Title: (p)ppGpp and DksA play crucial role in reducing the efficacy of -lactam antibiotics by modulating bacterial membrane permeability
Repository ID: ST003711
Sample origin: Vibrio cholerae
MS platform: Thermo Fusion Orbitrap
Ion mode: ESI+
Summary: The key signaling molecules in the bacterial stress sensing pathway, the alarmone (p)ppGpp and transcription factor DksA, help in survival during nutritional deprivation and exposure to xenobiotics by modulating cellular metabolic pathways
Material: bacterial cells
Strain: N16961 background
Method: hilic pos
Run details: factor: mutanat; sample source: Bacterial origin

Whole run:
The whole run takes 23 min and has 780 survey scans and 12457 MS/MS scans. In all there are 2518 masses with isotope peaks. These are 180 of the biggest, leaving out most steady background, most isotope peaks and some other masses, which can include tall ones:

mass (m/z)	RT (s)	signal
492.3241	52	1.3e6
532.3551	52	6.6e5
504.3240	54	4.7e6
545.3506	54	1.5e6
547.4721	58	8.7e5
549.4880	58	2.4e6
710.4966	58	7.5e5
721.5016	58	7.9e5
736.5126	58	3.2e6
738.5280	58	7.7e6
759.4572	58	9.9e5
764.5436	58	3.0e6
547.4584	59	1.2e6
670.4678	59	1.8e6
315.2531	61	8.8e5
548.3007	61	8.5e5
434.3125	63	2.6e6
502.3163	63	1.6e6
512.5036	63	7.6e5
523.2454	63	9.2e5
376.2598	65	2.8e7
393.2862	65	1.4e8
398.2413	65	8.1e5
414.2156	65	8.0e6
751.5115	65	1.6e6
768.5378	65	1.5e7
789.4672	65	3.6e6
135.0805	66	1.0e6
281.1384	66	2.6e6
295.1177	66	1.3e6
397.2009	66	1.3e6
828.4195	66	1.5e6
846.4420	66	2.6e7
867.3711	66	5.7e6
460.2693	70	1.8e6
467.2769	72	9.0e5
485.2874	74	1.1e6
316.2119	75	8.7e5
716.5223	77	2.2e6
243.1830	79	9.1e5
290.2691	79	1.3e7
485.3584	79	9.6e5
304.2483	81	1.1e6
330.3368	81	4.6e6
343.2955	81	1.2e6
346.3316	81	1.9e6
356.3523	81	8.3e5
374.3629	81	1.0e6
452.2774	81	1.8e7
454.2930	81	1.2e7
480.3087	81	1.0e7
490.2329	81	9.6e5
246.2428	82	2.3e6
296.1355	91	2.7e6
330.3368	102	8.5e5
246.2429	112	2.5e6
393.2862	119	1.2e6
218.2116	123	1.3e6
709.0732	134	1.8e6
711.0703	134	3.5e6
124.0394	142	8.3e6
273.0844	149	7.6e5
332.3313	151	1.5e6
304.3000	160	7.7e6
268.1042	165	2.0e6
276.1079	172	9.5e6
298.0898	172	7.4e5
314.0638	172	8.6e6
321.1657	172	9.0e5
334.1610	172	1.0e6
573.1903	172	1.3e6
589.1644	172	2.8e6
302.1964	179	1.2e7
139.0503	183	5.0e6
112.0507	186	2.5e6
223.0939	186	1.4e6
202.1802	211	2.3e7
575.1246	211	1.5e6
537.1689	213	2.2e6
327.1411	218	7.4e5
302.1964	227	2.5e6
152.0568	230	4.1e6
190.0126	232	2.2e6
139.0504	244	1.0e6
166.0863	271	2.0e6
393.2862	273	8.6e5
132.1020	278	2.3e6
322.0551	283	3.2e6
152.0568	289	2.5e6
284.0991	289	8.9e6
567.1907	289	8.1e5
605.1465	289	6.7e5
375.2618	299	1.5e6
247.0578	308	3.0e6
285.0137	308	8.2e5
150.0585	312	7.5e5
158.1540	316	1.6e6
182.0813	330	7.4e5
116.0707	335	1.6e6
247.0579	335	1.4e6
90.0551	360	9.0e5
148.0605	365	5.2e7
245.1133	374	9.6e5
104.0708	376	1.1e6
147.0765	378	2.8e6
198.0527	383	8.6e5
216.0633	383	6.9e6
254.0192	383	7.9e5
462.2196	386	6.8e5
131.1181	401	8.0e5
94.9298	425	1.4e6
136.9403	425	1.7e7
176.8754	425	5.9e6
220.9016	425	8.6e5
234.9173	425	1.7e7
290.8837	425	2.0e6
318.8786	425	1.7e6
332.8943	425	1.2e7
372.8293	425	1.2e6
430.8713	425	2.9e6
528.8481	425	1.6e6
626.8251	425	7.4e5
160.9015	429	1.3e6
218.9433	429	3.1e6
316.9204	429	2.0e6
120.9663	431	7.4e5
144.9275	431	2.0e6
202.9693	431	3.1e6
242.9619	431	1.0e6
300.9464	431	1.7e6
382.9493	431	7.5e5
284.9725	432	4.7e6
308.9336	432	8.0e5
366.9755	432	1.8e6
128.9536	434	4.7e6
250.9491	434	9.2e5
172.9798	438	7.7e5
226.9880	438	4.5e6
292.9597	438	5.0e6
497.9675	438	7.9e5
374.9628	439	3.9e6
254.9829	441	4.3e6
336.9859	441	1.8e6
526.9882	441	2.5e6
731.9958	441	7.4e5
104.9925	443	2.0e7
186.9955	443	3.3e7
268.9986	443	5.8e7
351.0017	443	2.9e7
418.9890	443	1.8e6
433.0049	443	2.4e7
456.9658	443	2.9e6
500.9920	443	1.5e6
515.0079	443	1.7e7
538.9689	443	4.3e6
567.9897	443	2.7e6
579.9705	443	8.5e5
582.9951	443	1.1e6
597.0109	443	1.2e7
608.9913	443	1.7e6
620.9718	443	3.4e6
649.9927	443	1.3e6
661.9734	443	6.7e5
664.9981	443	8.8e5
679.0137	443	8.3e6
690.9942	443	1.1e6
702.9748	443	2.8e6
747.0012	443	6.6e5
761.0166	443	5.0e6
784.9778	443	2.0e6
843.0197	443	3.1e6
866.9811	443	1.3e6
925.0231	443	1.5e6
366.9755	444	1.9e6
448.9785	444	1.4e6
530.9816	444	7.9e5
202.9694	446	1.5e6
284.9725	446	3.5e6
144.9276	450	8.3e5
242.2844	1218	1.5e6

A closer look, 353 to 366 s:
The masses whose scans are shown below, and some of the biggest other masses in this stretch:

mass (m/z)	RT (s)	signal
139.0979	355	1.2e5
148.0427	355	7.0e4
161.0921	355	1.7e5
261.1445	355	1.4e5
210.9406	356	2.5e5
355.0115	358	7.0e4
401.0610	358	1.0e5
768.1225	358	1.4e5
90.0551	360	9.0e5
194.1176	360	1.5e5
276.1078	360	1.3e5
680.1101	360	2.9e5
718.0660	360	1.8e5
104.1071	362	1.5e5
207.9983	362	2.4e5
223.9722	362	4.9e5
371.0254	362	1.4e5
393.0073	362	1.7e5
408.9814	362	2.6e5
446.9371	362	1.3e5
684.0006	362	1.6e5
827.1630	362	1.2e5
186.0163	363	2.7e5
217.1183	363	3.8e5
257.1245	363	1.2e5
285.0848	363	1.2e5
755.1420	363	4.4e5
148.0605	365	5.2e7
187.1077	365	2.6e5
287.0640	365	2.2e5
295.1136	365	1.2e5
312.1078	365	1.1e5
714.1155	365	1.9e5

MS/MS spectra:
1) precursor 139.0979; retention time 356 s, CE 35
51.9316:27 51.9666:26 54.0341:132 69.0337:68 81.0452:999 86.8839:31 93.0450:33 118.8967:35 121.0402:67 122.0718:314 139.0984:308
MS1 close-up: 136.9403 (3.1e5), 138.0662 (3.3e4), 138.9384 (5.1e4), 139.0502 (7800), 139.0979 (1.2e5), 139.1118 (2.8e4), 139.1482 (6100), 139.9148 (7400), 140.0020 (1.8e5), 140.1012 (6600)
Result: Composition C6H11N4+; not identified further. (p = 1.00).
Fragment ions: 54.0341 C3H4N+ (loss of C3H7N3); 81.0452 C4H5N2+ (loss of C2H6N2); 122.0718 C6H8N3+ (loss of NH3); 139.0984 precursor

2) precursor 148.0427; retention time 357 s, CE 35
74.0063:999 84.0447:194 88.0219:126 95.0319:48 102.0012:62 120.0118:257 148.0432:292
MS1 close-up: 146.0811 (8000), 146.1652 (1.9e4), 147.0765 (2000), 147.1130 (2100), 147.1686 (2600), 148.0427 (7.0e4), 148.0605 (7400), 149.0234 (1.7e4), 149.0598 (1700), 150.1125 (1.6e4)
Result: Composition C5H10NO2S+; not identified further. (p = 0.99).
Fragment ions: 74.0063 C2H4NS+ (loss of C3H6O2); 84.0447 C4H6NO+ (loss of CH4OS); 88.0219 C3H6NS+ (loss of C2H4O2); 102.0012 C3H4NOS+ (loss of C2H6O); 120.0118 C3H6NO2S+ (loss of C2H4); 148.0432 precursor

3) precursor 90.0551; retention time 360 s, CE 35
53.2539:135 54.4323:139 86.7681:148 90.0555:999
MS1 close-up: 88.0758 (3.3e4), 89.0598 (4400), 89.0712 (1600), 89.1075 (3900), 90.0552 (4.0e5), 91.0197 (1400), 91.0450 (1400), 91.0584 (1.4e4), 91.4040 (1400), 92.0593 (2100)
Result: Tentative composition C3H8NO2+. Possibly formed in the source.

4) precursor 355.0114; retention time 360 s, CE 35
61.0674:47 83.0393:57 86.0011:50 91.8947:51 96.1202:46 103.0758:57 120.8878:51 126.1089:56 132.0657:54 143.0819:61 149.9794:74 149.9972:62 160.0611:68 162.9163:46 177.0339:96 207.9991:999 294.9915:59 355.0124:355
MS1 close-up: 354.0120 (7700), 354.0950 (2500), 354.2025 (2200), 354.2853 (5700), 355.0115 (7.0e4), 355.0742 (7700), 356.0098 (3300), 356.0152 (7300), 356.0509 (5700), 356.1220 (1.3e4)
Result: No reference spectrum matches. No formula scored well.

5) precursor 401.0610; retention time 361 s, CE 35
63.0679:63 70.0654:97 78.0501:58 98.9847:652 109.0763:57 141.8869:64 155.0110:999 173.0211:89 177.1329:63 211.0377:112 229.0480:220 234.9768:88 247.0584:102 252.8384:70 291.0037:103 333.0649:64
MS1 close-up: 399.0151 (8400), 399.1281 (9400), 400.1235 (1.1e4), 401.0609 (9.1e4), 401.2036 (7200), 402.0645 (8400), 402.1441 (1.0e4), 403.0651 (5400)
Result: Tentatively bis(glycerophospho)glycerol, O=P(O)(OCC(O)CO)OCC(O)COP(=O)(O)OCC(O)CO (C9H22O13P2, [M+H]+). (p = 0.60).
Fragment ions: 98.9847 H4O4P+; 155.0110 C3H8O5P+; 173.0211 C3H10O6P+; 211.0377 C6H12O6P+; 229.0480 C6H14O7P+; 234.9768 C3H9O8P2+; 247.0584 C6H16O8P+; 291.0037 C6H13O9P2+
Candidates for C9H22O13P2 [M+H]+, with the chance of each: bis(glycerophospho)glycerol, O=P(O)(OCC(O)CO)OCC(O)COP(=O)(O)OCC(O)CO, p=60%; O=P(O)(OCC(O)CO)OP(=O)(OCC(O)CO)OCC(O)CO, p=8%; none of these, p=32%

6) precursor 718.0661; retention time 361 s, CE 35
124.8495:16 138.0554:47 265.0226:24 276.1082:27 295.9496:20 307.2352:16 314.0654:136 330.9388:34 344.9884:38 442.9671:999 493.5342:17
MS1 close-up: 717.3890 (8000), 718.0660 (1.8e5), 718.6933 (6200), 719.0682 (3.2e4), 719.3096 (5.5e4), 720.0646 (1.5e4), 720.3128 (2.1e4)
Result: C20H31KN3O19P2+; most likely C20H31N3O19P2 as [M+K]+. No structure assigned. (p = 0.72).
Fragment ions: 138.0554 C7H8NO2+
Candidates for C20H31N3O19P2 [M+K]+, with the chance of each: UDP-N-acetylmuramic acid, CC(=O)NC1C(OP(=O)(O)OP(=O)(O)OCC2OC(n3ccc(=O)[nH]c3=O)C(O)C2O)OC(CO)C(O)C1OC(C)C(=O)O, p=22%; none of these, p=78%

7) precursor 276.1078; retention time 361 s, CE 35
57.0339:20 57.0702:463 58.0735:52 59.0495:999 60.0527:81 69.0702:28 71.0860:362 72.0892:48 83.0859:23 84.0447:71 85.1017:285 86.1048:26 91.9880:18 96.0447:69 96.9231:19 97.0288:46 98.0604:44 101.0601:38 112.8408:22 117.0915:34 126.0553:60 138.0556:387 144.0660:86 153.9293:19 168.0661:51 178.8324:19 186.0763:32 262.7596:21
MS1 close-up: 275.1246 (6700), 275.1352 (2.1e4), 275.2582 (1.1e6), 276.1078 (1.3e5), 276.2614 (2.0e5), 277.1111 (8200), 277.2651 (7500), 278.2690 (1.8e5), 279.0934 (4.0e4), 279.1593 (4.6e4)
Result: Tentative composition C11H18NO7+. (p = 0.77) The spectrum may be mixed.
Fragment ions: 57.0702 C4H9+; 59.0495 C3H7O+; 71.0860 C5H11+; 84.0447 C4H6NO+; 85.1017 C6H13+; 96.0447 C5H6NO+; 97.0288 C5H5O2+; 98.0604 C5H8NO+; 126.0553 C6H8NO2+; 138.0556 C7H8NO2+; 144.0660 C6H10NO3+; 168.0661 C8H10NO3+
Candidates, with the chance of each: CC(O)=NC1C2OCC(O2)C(O)C1OC(C)C(=O)O as [M+H]+, p=24%; N-Acetylmuramic Acid, CC(=O)NC1C(O)OC(CO)C(O)C1OC(C)C(=O)O as [M+H-H2O]+, p=21%; C=CC(=O)N(C(C)=O)C1C(O)OC(CO)C(O)C1O as [M+H]+, p=4%; none of these, p=51%

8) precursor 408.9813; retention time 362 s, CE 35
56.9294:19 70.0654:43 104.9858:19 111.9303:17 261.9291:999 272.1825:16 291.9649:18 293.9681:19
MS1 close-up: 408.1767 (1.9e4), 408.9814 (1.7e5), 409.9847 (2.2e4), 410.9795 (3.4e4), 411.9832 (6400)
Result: Reads as inorganic or metal-containing ion. (p = 0.65)

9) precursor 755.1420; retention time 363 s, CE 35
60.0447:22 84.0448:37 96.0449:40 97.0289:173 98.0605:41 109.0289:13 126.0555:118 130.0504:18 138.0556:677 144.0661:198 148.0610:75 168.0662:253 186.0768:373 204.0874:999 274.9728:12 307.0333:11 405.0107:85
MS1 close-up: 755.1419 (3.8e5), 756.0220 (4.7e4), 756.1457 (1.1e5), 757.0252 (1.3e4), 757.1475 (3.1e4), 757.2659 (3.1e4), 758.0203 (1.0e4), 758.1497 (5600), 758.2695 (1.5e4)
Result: Ion C22H35N4O23S+; neutral C22H34N4O23S, RDBE 8; structure open.
Fragment ions: 96.0449 C5H6NO+; 97.0289 C5H5O2+; 98.0605 C5H8NO+; 126.0555 C6H8NO2+; 138.0556 C7H8NO2+; 144.0661 C6H10NO3+; 148.0610 C5H10NO4+; 168.0662 C8H10NO3+; 186.0768 C8H12NO4+; 204.0874 C8H14NO5+

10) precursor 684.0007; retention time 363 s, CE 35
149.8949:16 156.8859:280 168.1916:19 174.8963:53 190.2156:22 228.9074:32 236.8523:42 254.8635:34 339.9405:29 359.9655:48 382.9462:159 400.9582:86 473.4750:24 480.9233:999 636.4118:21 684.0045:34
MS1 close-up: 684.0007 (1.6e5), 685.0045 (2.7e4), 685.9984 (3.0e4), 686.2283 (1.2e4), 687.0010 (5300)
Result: Reads as inorganic or metal-containing ion. (p = 0.80)

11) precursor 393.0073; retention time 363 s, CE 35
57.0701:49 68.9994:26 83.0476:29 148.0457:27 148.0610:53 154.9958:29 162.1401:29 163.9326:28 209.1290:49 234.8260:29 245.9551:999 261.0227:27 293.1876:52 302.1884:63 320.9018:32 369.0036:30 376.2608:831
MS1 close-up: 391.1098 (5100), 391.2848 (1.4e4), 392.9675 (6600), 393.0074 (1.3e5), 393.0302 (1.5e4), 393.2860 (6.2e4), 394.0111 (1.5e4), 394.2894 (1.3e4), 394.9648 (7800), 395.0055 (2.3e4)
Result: C15H15ClKN2O4S+; most likely C15H15ClN2O4S as [M+K]+. No structure assigned. Another ion of the same compound would help confirm this. (p = 0.71).
Fragment ions: 57.0701 C4H9+; 148.0610 C5H10NO4+; 245.9551 C10H6ClKNS+

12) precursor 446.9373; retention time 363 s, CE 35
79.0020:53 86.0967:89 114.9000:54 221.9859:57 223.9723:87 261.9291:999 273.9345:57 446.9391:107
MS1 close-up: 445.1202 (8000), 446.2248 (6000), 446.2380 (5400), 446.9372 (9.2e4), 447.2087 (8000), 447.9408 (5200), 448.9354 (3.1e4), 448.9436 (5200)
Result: Reads as inorganic or metal-containing ion. (p = 0.65)

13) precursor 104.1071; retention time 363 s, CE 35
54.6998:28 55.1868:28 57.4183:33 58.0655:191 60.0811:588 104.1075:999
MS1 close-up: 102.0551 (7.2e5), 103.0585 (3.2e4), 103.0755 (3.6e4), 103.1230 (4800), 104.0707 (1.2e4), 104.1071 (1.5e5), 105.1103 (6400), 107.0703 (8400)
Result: Best structure, with high confidence: Choline, C[N+](C)(C)CCO (C5H14NO, [M]+). (p = 0.93). Likely class: Organonitrogen compounds.
Fragment ions: 58.0655 C3H8N+ dimethyliminium; 60.0811 C3H10N+ protonated trimethylamine; 104.1075 precursor
Candidates for C5H14NO [M]+, with the chance of each: Choline, C[N+](C)(C)CCO, p=93%; none of these, p=7%

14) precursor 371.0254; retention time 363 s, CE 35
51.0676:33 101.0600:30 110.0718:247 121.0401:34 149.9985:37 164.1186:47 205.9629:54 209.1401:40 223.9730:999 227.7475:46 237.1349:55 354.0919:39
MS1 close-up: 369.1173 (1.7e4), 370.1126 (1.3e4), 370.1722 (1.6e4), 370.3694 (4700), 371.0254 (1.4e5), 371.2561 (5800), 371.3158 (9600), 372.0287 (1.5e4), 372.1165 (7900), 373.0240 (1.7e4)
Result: Reads as inorganic or metal-containing ion. This scan alone may not settle the call. (p = 0.78)

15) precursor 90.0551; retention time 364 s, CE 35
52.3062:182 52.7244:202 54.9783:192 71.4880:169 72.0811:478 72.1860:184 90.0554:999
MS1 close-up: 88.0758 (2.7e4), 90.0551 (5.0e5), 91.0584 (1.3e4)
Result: Tentative composition C3H8NO2+. This scan alone may not settle the call. Some main peaks are unassigned, so the spectrum may be mixed.

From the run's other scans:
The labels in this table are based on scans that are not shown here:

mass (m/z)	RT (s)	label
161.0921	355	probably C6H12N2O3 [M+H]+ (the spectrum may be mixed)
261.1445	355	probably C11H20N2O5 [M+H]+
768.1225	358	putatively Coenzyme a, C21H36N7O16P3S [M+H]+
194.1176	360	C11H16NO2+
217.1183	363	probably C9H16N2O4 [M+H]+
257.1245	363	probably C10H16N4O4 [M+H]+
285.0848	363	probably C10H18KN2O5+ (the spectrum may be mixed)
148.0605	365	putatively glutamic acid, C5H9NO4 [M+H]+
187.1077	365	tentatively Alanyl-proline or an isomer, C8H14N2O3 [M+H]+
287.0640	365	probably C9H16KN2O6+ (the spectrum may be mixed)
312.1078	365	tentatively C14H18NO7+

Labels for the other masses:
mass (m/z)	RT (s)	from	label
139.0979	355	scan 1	C6H11N4+
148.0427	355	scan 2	C5H10NO2S+
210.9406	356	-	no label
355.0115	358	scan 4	no label
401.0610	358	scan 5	tentatively bis(glycerophospho)glycerol, C9H22O13P2 [M+H]+
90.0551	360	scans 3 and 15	tentatively C3H8NO2+
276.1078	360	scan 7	tentatively C11H18NO7+ (the spectrum may be mixed)
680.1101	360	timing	probably [M+H]+ of the molecule that gives 718.0660 (C20H31N3O19P2)
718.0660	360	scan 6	probably C20H31N3O19P2 [M+K]+
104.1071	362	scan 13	Choline, C5H14NO [M]+
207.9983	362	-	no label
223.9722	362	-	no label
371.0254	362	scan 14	probably an inorganic or metal-containing ion
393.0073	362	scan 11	probably C15H15ClN2O4S [M+K]+
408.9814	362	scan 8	probably an inorganic or metal-containing ion
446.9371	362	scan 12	probably an inorganic or metal-containing ion
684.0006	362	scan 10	probably an inorganic or metal-containing ion
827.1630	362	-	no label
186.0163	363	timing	probably [M+K]+ of the molecule that gives 148.0605 (putatively glutamic acid)
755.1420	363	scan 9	C22H35N4O23S+
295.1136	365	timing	probably [2M+H]+ of the molecule that gives 148.0605 (putatively glutamic acid)
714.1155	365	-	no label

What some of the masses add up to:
- At 360 s, 2 masses probably come from one molecule, C20H31N3O19P2: 718.0660 [M+K]+ and 680.1101 [M+H]+.
- At 365 s, 3 masses probably come from one molecule, putatively glutamic acid (C5H9NO4): 148.0605 [M+H]+, 186.0163 [M+K]+ and 295.1136 [2M+H]+.